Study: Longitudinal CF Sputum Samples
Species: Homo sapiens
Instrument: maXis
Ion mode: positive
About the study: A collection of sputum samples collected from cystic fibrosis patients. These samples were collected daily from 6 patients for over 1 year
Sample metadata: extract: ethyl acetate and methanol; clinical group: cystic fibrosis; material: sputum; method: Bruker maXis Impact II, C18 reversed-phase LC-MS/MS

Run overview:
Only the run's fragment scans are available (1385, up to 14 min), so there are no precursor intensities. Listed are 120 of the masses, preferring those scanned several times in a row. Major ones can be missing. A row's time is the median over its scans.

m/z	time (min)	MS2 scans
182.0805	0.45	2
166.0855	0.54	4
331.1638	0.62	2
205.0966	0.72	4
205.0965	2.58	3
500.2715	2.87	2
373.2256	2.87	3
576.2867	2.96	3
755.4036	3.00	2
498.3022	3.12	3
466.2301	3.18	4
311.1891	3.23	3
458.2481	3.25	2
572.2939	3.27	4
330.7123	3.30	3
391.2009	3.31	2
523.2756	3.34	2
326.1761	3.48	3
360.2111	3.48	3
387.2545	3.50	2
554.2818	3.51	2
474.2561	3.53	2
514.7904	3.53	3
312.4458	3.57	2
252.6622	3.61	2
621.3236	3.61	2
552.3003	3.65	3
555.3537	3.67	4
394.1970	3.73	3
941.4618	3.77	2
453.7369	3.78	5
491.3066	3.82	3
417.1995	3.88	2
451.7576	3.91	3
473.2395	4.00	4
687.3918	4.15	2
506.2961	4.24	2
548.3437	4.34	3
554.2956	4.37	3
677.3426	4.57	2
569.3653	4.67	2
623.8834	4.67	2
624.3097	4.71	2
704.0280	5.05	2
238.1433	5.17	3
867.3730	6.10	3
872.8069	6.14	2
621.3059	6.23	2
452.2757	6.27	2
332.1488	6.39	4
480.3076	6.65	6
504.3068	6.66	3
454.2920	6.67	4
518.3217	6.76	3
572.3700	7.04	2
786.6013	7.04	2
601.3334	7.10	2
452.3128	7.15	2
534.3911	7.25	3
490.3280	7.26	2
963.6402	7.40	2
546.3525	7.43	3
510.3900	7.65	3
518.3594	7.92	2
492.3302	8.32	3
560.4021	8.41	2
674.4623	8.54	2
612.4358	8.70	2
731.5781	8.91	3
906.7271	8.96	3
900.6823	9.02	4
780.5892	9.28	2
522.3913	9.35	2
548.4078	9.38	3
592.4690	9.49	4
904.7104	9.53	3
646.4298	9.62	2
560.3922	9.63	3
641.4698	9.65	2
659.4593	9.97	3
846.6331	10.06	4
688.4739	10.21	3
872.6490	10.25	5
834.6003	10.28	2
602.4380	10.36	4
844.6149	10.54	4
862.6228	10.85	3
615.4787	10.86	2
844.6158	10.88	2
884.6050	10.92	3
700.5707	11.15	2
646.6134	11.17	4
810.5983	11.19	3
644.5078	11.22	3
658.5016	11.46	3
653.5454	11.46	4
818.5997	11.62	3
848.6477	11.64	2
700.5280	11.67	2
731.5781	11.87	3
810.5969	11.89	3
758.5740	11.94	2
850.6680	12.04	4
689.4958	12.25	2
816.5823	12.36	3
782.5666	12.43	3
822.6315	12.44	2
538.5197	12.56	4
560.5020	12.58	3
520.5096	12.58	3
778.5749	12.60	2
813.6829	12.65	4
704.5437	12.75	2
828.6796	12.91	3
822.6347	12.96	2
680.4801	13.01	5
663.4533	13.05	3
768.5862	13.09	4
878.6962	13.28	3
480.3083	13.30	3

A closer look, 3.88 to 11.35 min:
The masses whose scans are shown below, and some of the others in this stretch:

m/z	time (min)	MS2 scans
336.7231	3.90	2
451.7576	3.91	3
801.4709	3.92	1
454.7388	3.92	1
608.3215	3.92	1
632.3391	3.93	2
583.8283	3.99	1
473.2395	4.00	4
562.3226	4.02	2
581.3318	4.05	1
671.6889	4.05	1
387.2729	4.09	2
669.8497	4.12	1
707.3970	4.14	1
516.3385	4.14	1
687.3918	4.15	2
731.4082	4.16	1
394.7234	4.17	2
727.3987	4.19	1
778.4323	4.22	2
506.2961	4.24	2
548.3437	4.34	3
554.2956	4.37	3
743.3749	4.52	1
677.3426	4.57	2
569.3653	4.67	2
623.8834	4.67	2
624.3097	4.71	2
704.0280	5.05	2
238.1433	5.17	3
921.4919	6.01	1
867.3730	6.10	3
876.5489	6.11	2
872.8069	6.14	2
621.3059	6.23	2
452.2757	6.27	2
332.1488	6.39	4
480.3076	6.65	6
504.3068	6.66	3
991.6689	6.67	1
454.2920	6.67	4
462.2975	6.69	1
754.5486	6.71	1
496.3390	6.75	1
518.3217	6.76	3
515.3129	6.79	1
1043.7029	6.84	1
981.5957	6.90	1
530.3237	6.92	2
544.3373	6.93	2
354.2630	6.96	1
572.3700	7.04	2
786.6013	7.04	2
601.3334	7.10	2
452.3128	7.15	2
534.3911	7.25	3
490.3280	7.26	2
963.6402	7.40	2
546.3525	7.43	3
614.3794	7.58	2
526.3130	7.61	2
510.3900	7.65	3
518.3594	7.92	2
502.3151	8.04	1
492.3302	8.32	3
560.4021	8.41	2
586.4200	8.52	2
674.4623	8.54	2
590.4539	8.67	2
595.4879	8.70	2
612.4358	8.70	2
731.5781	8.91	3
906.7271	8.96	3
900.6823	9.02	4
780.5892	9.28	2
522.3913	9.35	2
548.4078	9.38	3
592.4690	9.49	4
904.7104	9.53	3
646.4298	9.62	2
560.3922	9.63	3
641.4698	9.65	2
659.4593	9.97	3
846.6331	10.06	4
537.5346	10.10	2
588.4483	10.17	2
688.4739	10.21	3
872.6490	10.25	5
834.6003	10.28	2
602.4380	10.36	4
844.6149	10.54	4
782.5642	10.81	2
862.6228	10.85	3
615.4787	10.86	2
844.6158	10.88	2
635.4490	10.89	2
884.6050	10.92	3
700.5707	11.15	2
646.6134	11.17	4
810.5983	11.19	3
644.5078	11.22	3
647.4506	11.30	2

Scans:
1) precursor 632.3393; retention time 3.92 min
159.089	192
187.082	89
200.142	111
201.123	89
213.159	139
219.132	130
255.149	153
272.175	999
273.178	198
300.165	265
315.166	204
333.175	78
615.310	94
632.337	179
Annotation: Tentative composition C30H46N7O8+. This scan alone may not settle the call. Confidence 0.70.
Fragment ions: m/z 187.082 C6H11N4O3+ | m/z 200.142 C14H18N+ | m/z 201.123 C9H17N2O3+ | m/z 213.159 C11H21N2O2+ | m/z 219.132 C9H19N2O4+ | m/z 255.149 C16H19N2O+ | m/z 272.175 C16H22N3O+ | m/z 315.166 C13H23N4O5+ | m/z 333.175 C13H25N4O6+ | m/z 615.310 C30H43N6O8+ (NH3 lost) | m/z 632.337 precursor

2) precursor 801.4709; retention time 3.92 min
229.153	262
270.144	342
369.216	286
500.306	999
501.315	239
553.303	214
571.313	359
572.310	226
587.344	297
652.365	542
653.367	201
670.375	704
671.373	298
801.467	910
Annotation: Tentative composition C36H65N8O12+. Confidence 0.56.
Fragment ions: m/z 572.310 C22H46N5O12+ | m/z 801.467 precursor

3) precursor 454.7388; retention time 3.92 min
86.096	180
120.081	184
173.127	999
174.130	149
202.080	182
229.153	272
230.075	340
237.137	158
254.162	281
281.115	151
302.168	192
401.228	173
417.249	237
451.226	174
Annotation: Fragments with one fitting formula: 120.081 C8H10N+, 86.096 C5H12N+. Often a marker: 120.081 (phenylalanine immonium), 86.096 (leucine or isoleucine immonium); isomers are possible.

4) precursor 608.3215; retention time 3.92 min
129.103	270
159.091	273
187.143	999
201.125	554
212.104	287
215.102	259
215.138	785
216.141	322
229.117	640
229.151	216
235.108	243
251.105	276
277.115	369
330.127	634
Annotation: No annotation.

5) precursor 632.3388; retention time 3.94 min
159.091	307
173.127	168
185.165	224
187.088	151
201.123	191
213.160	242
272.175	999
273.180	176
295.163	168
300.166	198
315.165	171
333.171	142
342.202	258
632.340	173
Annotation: Tentative composition C30H46N7O8+. Confidence 0.72.
Fragment ions: m/z 159.091 C10H11N2+ | m/z 173.127 C8H17N2O2+ | m/z 185.165 C10H21N2O+ | m/z 201.123 C9H17N2O3+ | m/z 213.160 C11H21N2O2+ | m/z 272.175 C16H22N3O+ | m/z 315.165 C13H23N4O5+ | m/z 632.340 precursor

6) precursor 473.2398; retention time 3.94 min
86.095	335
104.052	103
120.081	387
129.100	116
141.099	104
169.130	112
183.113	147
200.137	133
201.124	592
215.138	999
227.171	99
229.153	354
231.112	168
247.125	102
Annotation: Likely formula C24H32N4O6 ([M+H]+, ion C24H33N4O6+). Confidence 0.85.
Fragment ions: m/z 120.081 C8H10N+ | m/z 183.113 C9H15N2O2+ | m/z 200.137 C9H18N3O2+ | m/z 215.138 C10H19N2O3+ | m/z 229.153 C11H21N2O3+ | m/z 231.112 C13H15N2O2+
Structure candidates, most likely first: CC(C)C(NC(=O)C1CCCN1C(=O)C(Cc1ccccc1)NC(=O)C1CCC(=O)N1)C(=O)O as [M+H]+ (in silico) (17%) | CC(C)C(NC(=O)C1CCCN1C(=O)C(Cc1ccccc1)NC(=O)C(N)CCC(=O)O)C(=O)O as [M+H-H2O]+ (in silico) (3%) | none of these (80%)

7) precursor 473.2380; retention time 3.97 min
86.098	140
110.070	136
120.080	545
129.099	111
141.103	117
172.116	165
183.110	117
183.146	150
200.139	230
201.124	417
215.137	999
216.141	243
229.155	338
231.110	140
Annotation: Likely formula C24H32N4O6 ([M+H]+, ion C24H33N4O6+). Confidence 0.87.
Fragment ions: m/z 110.070 C5H8N3+ | m/z 120.080 C8H10N+ | m/z 200.139 C9H18N3O2+ | m/z 215.137 C10H19N2O3+ | m/z 229.155 C11H21N2O3+ | m/z 231.110 C13H15N2O2+
Structure candidates, most likely first: CC(C)C(NC(=O)C1CCCN1C(=O)C(Cc1ccccc1)NC(=O)C1CCC(=O)N1)C(=O)O as [M+H]+ (in silico) (17%) | CC(C)C(NC(=O)C1CCCN1C(=O)C(Cc1ccccc1)NC(=O)C(N)CCC(=O)O)C(=O)O as [M+H-H2O]+ (in silico) (3%) | none of these (80%)

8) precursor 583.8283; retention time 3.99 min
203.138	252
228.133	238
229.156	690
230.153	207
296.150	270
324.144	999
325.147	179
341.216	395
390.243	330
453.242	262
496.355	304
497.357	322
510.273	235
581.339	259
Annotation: Unassigned.

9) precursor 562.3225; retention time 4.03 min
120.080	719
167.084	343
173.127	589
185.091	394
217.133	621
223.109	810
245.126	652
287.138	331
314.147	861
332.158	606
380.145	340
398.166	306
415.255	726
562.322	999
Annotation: Likely formula C28H43N5O7 ([M+H]+, ion C28H44N5O7+). Confidence 0.92. Likely class: Polypeptides. This scan alone may not settle the call.
Fragment ions: m/z 120.080 C8H10N+ | m/z 167.084 C13H11+ | m/z 173.127 C8H17N2O2+ | m/z 185.091 C8H13N2O3+ | m/z 217.133 C13H17N2O+ | m/z 245.126 C14H17N2O2+ | m/z 287.138 C16H19N2O3+ | m/z 314.147 C17H20N3O3+ | m/z 332.158 C17H22N3O4+ | m/z 380.145 C17H22N3O7+ | m/z 398.166 C16H24N5O7+ | m/z 562.322 precursor
Structure candidates for C28H43N5O7 [M+H]+, most likely first: CCC(C)C(NC(=O)C(CO)NC(=O)C1CCCN1C(=O)C(N)Cc1ccccc1)C(=O)NC(C(=O)O)C(C)C (in silico) (6%) | CC(C)CC(NC(=O)C(CO)NC(=O)C1CCCN1C(=O)C(N)Cc1ccccc1)C(=O)NC(C(=O)O)C(C)C (in silico) (5%) | none of these (89%)

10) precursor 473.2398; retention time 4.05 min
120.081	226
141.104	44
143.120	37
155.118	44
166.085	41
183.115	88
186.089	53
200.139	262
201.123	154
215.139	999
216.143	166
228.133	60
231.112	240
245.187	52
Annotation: Likely formula C24H32N4O6 ([M+H]+, ion C24H33N4O6+). Confidence 0.89.
Fragment ions: m/z 120.081 C8H10N+ | m/z 155.118 C8H15N2O+ | m/z 166.085 C9H12NO2+ | m/z 183.115 C14H15+ | m/z 200.139 C9H18N3O2+ | m/z 201.123 C9H17N2O3+ | m/z 215.139 C10H19N2O3+ | m/z 228.133 C10H18N3O3+ | m/z 231.112 C13H15N2O2+ | m/z 245.187 C12H25N2O3+
Structure candidates, most likely first: CC(C)C(NC(=O)C1CCCN1C(=O)C(Cc1ccccc1)NC(=O)C1CCC(=O)N1)C(=O)O as [M+H]+ (in silico) (17%) | CC(C)C(NC(=O)C1CCCN1C(=O)C(Cc1ccccc1)NC(=O)C(N)CCC(=O)O)C(=O)O as [M+H-H2O]+ (in silico) (3%) | none of these (80%)

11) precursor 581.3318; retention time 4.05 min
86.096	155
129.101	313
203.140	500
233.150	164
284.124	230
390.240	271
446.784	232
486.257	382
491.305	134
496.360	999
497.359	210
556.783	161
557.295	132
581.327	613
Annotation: Fragments with one fitting formula: 86.096 C5H12N+. Often a marker: 86.096 (leucine or isoleucine immonium); isomers are possible.

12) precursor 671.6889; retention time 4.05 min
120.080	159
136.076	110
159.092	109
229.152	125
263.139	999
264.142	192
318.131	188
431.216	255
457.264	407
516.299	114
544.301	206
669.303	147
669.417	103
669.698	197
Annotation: Fragments with one fitting formula: 136.076 C8H10NO+, 120.080 C8H10N+. Often a marker: 120.080 (phenylalanine immonium); isomers are possible.

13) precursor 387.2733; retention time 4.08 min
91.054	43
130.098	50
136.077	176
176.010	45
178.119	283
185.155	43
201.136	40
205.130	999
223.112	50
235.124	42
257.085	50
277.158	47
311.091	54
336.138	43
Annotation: Tentative composition C20H36N4NaO2+. This scan alone may not settle the call. Confidence 0.82.
Fragment ions: m/z 91.054 C7H7+ | m/z 178.119 C9H17NNaO+ | m/z 205.130 C10H18N2NaO+

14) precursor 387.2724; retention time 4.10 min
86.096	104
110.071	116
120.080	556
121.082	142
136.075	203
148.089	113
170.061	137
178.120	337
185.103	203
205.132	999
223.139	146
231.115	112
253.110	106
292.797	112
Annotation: Tentative composition C20H36N4NaO2+. This scan alone may not settle the call. Confidence 0.81.
Fragment ions: m/z 86.096 C5H12N+ | m/z 110.071 C5H8N3+ | m/z 120.080 C8H10N+ | m/z 136.075 C8H10NO+ | m/z 178.120 C9H17NNaO+

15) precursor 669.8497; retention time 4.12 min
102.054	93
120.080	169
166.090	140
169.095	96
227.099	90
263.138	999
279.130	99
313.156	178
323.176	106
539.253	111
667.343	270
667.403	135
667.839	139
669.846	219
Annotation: Fragments with one fitting formula: 120.080 C8H10N+, 102.054 C4H8NO2+. Often a marker: 120.080 (phenylalanine immonium); isomers are possible.

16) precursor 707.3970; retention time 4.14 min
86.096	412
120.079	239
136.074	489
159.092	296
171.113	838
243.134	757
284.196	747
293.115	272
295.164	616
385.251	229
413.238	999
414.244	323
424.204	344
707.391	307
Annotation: Tentatively CC(C)CC(N)C(=O)NC(C(=O)NC(CCC(=O)O)C(=O)NC(C)C(=O)NC(CC(C)C)C(=O)NC(Cc1ccc(O)cc1)C(=O)O)C(C)C or a related isomer (C34H54N6O10, [M+H]+). Confidence 0.50.
Fragment ions: m/z 86.096 C5H12N+ | m/z 120.079 C8H10N+ | m/z 159.092 C10H11N2+ | m/z 171.113 C8H15N2O2+ | m/z 284.196 C14H26N3O3+ | m/z 707.391 precursor

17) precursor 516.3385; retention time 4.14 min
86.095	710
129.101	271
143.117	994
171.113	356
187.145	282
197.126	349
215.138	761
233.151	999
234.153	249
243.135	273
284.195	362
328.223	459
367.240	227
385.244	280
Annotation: Tentative composition C24H46N5O7+. This scan alone may not settle the call. Confidence 0.65.
Fragment ions: m/z 86.095 C5H12N+ | m/z 129.101 C6H13N2O+ | m/z 143.117 C7H15N2O+ | m/z 171.113 C8H15N2O2+ | m/z 215.138 C10H19N2O3+ | m/z 284.195 C14H26N3O3+ | m/z 328.223 C16H30N3O4+ | m/z 367.240 C16H35N2O7+

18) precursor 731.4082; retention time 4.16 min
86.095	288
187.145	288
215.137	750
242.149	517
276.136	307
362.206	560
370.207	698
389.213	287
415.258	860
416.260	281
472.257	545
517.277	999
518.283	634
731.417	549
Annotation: Fragments with one fitting formula: 86.095 C5H12N+. Often a marker: 86.095 (leucine or isoleucine immonium); isomers are possible.

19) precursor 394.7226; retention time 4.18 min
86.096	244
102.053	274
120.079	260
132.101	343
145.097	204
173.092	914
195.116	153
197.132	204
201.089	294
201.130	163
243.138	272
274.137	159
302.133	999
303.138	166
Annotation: Fragments with one fitting formula: 102.053 C4H8NO2+, 86.096 C5H12N+. Often a marker: 86.096 (leucine or isoleucine immonium); isomers are possible.

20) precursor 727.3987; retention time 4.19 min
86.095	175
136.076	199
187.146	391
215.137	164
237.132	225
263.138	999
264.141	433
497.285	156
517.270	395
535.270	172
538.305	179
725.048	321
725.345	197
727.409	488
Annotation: Tentative composition C37H55N6O9+. Confidence 0.51.
Fragment ions: m/z 86.095 C5H12N+ | m/z 136.076 C8H10NO+ | m/z 187.146 C14H19+ | m/z 263.138 C14H19N2O3+ | m/z 538.305 C34H40N3O3+
Structure candidates for C37H54N6O9 [M+H]+, most likely first: CCC(C)C(NC(=O)C(NC(=O)C(N)Cc1ccc(O)cc1)C(C)C)C(=O)NC(Cc1ccc(O)cc1)C(=O)NC(C(=O)NC(C)C(=O)O)C(C)C (32%) | CCC(C)C(NC(=O)C(Cc1ccc(O)cc1)NC(=O)C(N)C(C)C)C(=O)NC(C(=O)NC(Cc1ccc(O)cc1)C(=O)NC(C)C(=O)O)C(C)C (4%) | none of these (64%)

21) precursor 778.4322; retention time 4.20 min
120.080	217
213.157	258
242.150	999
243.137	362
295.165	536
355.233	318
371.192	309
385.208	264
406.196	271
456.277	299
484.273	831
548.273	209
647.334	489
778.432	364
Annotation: Likely formula C37H59N7O11 ([M+H]+, ion C37H60N7O11+). Confidence 0.90.
Fragment ions: m/z 120.080 C8H10N+ | m/z 242.150 C11H20N3O3+ | m/z 243.137 C16H19O2+ | m/z 548.273 C26H38N5O8+ | m/z 778.432 precursor

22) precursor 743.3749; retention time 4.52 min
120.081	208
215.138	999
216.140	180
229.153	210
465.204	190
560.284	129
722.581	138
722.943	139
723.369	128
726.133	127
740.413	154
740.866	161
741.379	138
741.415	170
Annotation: Mass differences fit HF to 723.369. Fragments with one fitting formula: 120.081 C8H10N+. Often a marker: 120.081 (phenylalanine immonium); isomers are possible.

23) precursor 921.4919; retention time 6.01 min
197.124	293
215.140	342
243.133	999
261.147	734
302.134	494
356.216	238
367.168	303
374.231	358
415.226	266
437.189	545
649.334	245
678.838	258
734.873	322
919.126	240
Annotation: Not annotated.

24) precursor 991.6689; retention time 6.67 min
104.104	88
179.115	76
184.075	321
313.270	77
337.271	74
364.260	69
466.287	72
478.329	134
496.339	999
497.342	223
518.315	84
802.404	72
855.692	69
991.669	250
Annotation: The ion is C48H101N2O14P2+. This scan alone may not settle the call. Confidence 0.96.
Fragment ions: m/z 313.270 C19H37O3+ | m/z 337.271 C21H37O3+ | m/z 855.692 C47H101O8P2+ | m/z 991.669 precursor

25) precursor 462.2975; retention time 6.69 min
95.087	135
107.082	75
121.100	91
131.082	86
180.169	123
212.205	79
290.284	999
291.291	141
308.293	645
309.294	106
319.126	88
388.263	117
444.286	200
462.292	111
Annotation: The ion is C23H45NO6P+. This scan alone may not settle the call. Confidence 0.93.
Fragment ions: m/z 121.100 C9H13+ | m/z 290.284 C20H36N+ | m/z 308.293 C20H38NO+ | m/z 444.286 C23H43NO5P+ (H2O lost) | m/z 462.292 precursor

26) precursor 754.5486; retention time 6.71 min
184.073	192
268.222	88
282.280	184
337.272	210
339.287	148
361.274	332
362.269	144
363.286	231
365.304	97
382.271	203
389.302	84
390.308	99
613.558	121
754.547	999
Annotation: Unknown.

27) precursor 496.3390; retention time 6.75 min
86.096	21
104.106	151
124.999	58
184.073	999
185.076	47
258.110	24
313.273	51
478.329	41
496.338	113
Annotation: [M+H]+ of LPC 16:0, C24H50NO7P (rule-based lipid annotation).
Fragment ions: m/z 104.106 C5H14NO+ | m/z 124.999 C2H6O4P+ | m/z 313.273 C19H37O3+ | m/z 478.329 C24H49NO6P+ (H2O lost) | m/z 496.338 precursor

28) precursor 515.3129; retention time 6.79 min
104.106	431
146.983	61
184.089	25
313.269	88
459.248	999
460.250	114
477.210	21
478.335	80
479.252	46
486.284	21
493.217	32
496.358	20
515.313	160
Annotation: Mass differences fit C4H8 to 459.248. Fragments with one fitting formula: 104.106 C5H14NO+. Often a marker: 104.106 (choline); isomers are possible.

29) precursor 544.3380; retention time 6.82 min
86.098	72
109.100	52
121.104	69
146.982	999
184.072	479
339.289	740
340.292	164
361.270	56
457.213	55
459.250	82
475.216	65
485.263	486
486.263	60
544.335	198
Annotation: Tentative composition C28H51NO7P+. Confidence 0.71. Likely class: Glycerophospholipids.
Fragment ions: m/z 109.100 C8H13+ | m/z 339.289 C21H39O3+ | m/z 361.270 C23H37O3+ | m/z 459.250 C23H40O7P+ (C5H11N lost) | m/z 485.263 C25H42O7P+ (C3H9N lost) | m/z 544.335 precursor

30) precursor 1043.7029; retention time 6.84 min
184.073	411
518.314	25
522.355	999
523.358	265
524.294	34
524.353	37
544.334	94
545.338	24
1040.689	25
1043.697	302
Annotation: The ion is C52H105N2O14P2+. Some main peaks are unassigned, so the spectrum may be mixed.

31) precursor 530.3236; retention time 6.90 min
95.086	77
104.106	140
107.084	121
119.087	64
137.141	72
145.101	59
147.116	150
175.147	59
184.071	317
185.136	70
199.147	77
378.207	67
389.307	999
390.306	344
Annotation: The ion is C27H49NO7P+. Confidence 0.96. Likely class: Glycerophospholipids.
Fragment ions: m/z 95.086 C7H11+ | m/z 104.106 C5H14NO+ | m/z 107.084 C8H11+ | m/z 145.101 C11H13+ | m/z 147.116 C11H15+ | m/z 175.147 C13H19+ | m/z 199.147 C15H19+

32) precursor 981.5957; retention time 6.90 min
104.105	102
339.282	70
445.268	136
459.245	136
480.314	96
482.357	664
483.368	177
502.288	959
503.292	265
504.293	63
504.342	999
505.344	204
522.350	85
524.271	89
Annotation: Tentatively the lipid LPE 18:1 (C23H46NO7P, [2M+Na]+). This ion alone may not settle the call. Confidence 0.59.

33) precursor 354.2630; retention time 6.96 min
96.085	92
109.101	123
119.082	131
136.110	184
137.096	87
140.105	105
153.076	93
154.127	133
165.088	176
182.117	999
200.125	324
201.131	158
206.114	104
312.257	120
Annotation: Likely formula C20H35NO4 ([M+H]+, ion C20H36NO4+). Some main peaks are unassigned, so the spectrum may be mixed.

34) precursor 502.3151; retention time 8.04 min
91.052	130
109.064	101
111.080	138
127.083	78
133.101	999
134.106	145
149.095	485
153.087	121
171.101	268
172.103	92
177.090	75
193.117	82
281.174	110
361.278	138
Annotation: Likely CCCc1ccc(C2OC(C(O)CO)C3OC(c4ccc(CCC)cc4)OC(CCC)C3O2)cc1 (C29H40O6, [M+NH4]+). Confidence 0.87.
Fragment ions: m/z 109.064 C7H9O+ | m/z 111.080 C7H11O+ | m/z 133.101 C10H13+ | m/z 149.095 C10H13O+ | m/z 171.101 C9H15O3+ | m/z 177.090 C11H13O2+ | m/z 281.174 C16H25O4+
Structure candidates for C29H40O6 [M+NH4]+, most likely first: CCCc1ccc(C2OC(C(O)CO)C3OC(c4ccc(CCC)cc4)OC(CCC)C3O2)cc1 (87%) | none of these (13%)

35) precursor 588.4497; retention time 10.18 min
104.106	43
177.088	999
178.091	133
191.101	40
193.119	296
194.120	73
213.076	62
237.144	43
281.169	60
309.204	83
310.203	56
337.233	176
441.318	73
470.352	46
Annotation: Tentative composition C32H62NO8+. This scan alone may not settle the call. Some main peaks are unassigned, so the spectrum may be mixed.

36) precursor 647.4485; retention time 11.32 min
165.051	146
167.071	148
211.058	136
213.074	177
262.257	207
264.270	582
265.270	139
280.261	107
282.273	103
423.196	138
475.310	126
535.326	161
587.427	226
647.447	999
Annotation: Tentative composition C36H64NaO8+. This scan alone may not settle the call.

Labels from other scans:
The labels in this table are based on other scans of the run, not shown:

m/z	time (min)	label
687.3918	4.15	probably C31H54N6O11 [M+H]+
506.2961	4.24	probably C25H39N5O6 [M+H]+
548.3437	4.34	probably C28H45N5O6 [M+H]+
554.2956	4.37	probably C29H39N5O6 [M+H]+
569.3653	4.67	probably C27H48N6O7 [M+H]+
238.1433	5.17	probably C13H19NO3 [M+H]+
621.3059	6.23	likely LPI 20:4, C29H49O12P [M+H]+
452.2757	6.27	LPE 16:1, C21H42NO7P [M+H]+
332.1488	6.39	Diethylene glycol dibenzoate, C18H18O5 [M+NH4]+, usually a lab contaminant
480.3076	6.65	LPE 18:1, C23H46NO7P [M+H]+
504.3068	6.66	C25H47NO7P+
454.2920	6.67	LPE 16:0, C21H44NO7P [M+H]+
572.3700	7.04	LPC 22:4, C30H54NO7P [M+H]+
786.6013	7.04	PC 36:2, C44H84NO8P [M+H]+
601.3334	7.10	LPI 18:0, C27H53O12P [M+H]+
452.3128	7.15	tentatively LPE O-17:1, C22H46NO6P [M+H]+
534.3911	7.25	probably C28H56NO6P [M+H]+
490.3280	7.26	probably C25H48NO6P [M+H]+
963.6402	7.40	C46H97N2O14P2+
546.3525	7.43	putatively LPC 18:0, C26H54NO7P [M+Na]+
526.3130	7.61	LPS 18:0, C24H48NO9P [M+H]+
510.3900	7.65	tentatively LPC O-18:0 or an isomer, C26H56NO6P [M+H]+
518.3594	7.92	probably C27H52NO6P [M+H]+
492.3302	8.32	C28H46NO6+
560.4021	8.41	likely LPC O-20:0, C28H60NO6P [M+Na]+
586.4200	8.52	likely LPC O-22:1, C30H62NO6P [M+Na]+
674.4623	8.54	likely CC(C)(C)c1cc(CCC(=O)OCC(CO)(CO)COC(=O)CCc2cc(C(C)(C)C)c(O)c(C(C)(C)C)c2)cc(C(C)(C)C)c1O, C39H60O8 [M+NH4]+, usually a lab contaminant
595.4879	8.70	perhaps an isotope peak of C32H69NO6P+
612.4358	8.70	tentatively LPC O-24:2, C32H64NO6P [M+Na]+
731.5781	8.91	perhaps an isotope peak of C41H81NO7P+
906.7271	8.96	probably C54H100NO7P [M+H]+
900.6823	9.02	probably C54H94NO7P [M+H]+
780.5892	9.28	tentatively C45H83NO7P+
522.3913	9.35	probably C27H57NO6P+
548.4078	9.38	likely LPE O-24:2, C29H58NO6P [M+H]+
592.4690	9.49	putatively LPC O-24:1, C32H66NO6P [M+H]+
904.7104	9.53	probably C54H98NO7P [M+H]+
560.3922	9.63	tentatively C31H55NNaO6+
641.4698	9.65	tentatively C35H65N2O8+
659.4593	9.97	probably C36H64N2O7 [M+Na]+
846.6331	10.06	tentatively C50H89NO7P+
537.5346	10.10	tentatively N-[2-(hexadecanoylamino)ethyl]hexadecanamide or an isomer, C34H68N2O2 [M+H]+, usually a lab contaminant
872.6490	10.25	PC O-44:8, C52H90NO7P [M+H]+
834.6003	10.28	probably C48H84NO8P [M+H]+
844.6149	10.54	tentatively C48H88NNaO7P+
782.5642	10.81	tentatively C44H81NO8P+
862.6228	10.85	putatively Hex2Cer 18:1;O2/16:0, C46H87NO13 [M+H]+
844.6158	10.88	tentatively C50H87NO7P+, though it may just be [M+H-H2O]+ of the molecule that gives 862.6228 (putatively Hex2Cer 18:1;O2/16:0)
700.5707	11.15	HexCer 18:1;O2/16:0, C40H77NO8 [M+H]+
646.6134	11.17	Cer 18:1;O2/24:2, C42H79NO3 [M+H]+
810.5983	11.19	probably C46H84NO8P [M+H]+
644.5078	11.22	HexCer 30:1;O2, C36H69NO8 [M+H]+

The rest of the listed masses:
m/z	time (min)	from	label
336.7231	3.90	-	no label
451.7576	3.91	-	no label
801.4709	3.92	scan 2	tentatively C36H65N8O12+
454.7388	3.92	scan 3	no label
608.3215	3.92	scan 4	no label
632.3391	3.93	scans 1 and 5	tentatively C30H46N7O8+
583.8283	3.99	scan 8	no label
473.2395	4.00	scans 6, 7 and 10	probably C24H32N4O6 [M+H]+
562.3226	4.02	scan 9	probably C28H43N5O7 [M+H]+
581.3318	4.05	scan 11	no label
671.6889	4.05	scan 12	no label
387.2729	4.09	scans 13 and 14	tentatively C20H36N4NaO2+
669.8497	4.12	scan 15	no label
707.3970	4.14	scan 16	tentatively CC(C)CC(N)C(=O)NC(C(=O)NC(CCC(=O)O)C(=O)NC(C)C(=O)NC(CC(C)C)C(=O)NC(Cc1ccc(O)cc1)C(=O)O)C(C)C or an isomer, C34H54N6O10 [M+H]+
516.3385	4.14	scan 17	tentatively C24H46N5O7+
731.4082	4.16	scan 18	no label
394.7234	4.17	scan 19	no label
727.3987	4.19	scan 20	tentatively C37H55N6O9+
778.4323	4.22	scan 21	probably C37H59N7O11 [M+H]+
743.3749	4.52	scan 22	no label
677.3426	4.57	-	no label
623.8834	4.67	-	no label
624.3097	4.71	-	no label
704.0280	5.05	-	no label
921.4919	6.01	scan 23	no label
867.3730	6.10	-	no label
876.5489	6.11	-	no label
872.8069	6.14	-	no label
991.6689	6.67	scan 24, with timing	probably [2M+H]+ of the molecule that gives 496.3390 (LPC 16:0)
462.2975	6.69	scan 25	probably C23H45NO6P+
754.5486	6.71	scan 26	no label
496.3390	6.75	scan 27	LPC 16:0, C24H50NO7P [M+H]+
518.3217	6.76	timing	probably [M+Na]+ of the molecule that gives 496.3390 (LPC 16:0)
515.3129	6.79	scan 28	no label
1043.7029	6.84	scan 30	probably C52H105N2O14P2+ (the spectrum may be mixed)
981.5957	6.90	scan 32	tentatively LPE 18:1, C23H46NO7P [2M+Na]+
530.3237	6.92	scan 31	C27H49NO7P+
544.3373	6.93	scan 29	tentatively C28H51NO7P+
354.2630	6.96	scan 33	probably C20H35NO4 [M+H]+ (the spectrum may be mixed)
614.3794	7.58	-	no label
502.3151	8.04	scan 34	likely CCCc1ccc(C2OC(C(O)CO)C3OC(c4ccc(CCC)cc4)OC(CCC)C3O2)cc1, C29H40O6 [M+NH4]+
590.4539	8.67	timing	probably [M+H]+ of the molecule that gives 612.4358 (tentatively LPC O-24:2)
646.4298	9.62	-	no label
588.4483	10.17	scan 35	tentatively C32H62NO8+ (the spectrum may be mixed)
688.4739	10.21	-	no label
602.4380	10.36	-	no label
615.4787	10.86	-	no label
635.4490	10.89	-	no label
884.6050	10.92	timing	probably [M+Na]+ of the molecule that gives 862.6228 (putatively Hex2Cer 18:1;O2/16:0)
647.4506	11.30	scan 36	tentatively C36H64NaO8+

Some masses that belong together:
- At 6.75 min, 3 masses probably come from one molecule, LPC 16:0 (C24H50NO7P): 496.3390 [M+H]+, 518.3217 [M+Na]+ and 991.6689 [2M+H]+.
- At 8.70 min, 2 masses probably come from one molecule, tentatively LPC O-24:2 (C32H64NO6P): 612.4358 [M+Na]+ and 590.4539 [M+H]+.
- At 10.85 min, 2 masses probably come from one molecule, putatively Hex2Cer 18:1;O2/16:0 (C46H87NO13): 862.6228 [M+H]+ and 884.6050 [M+Na]+.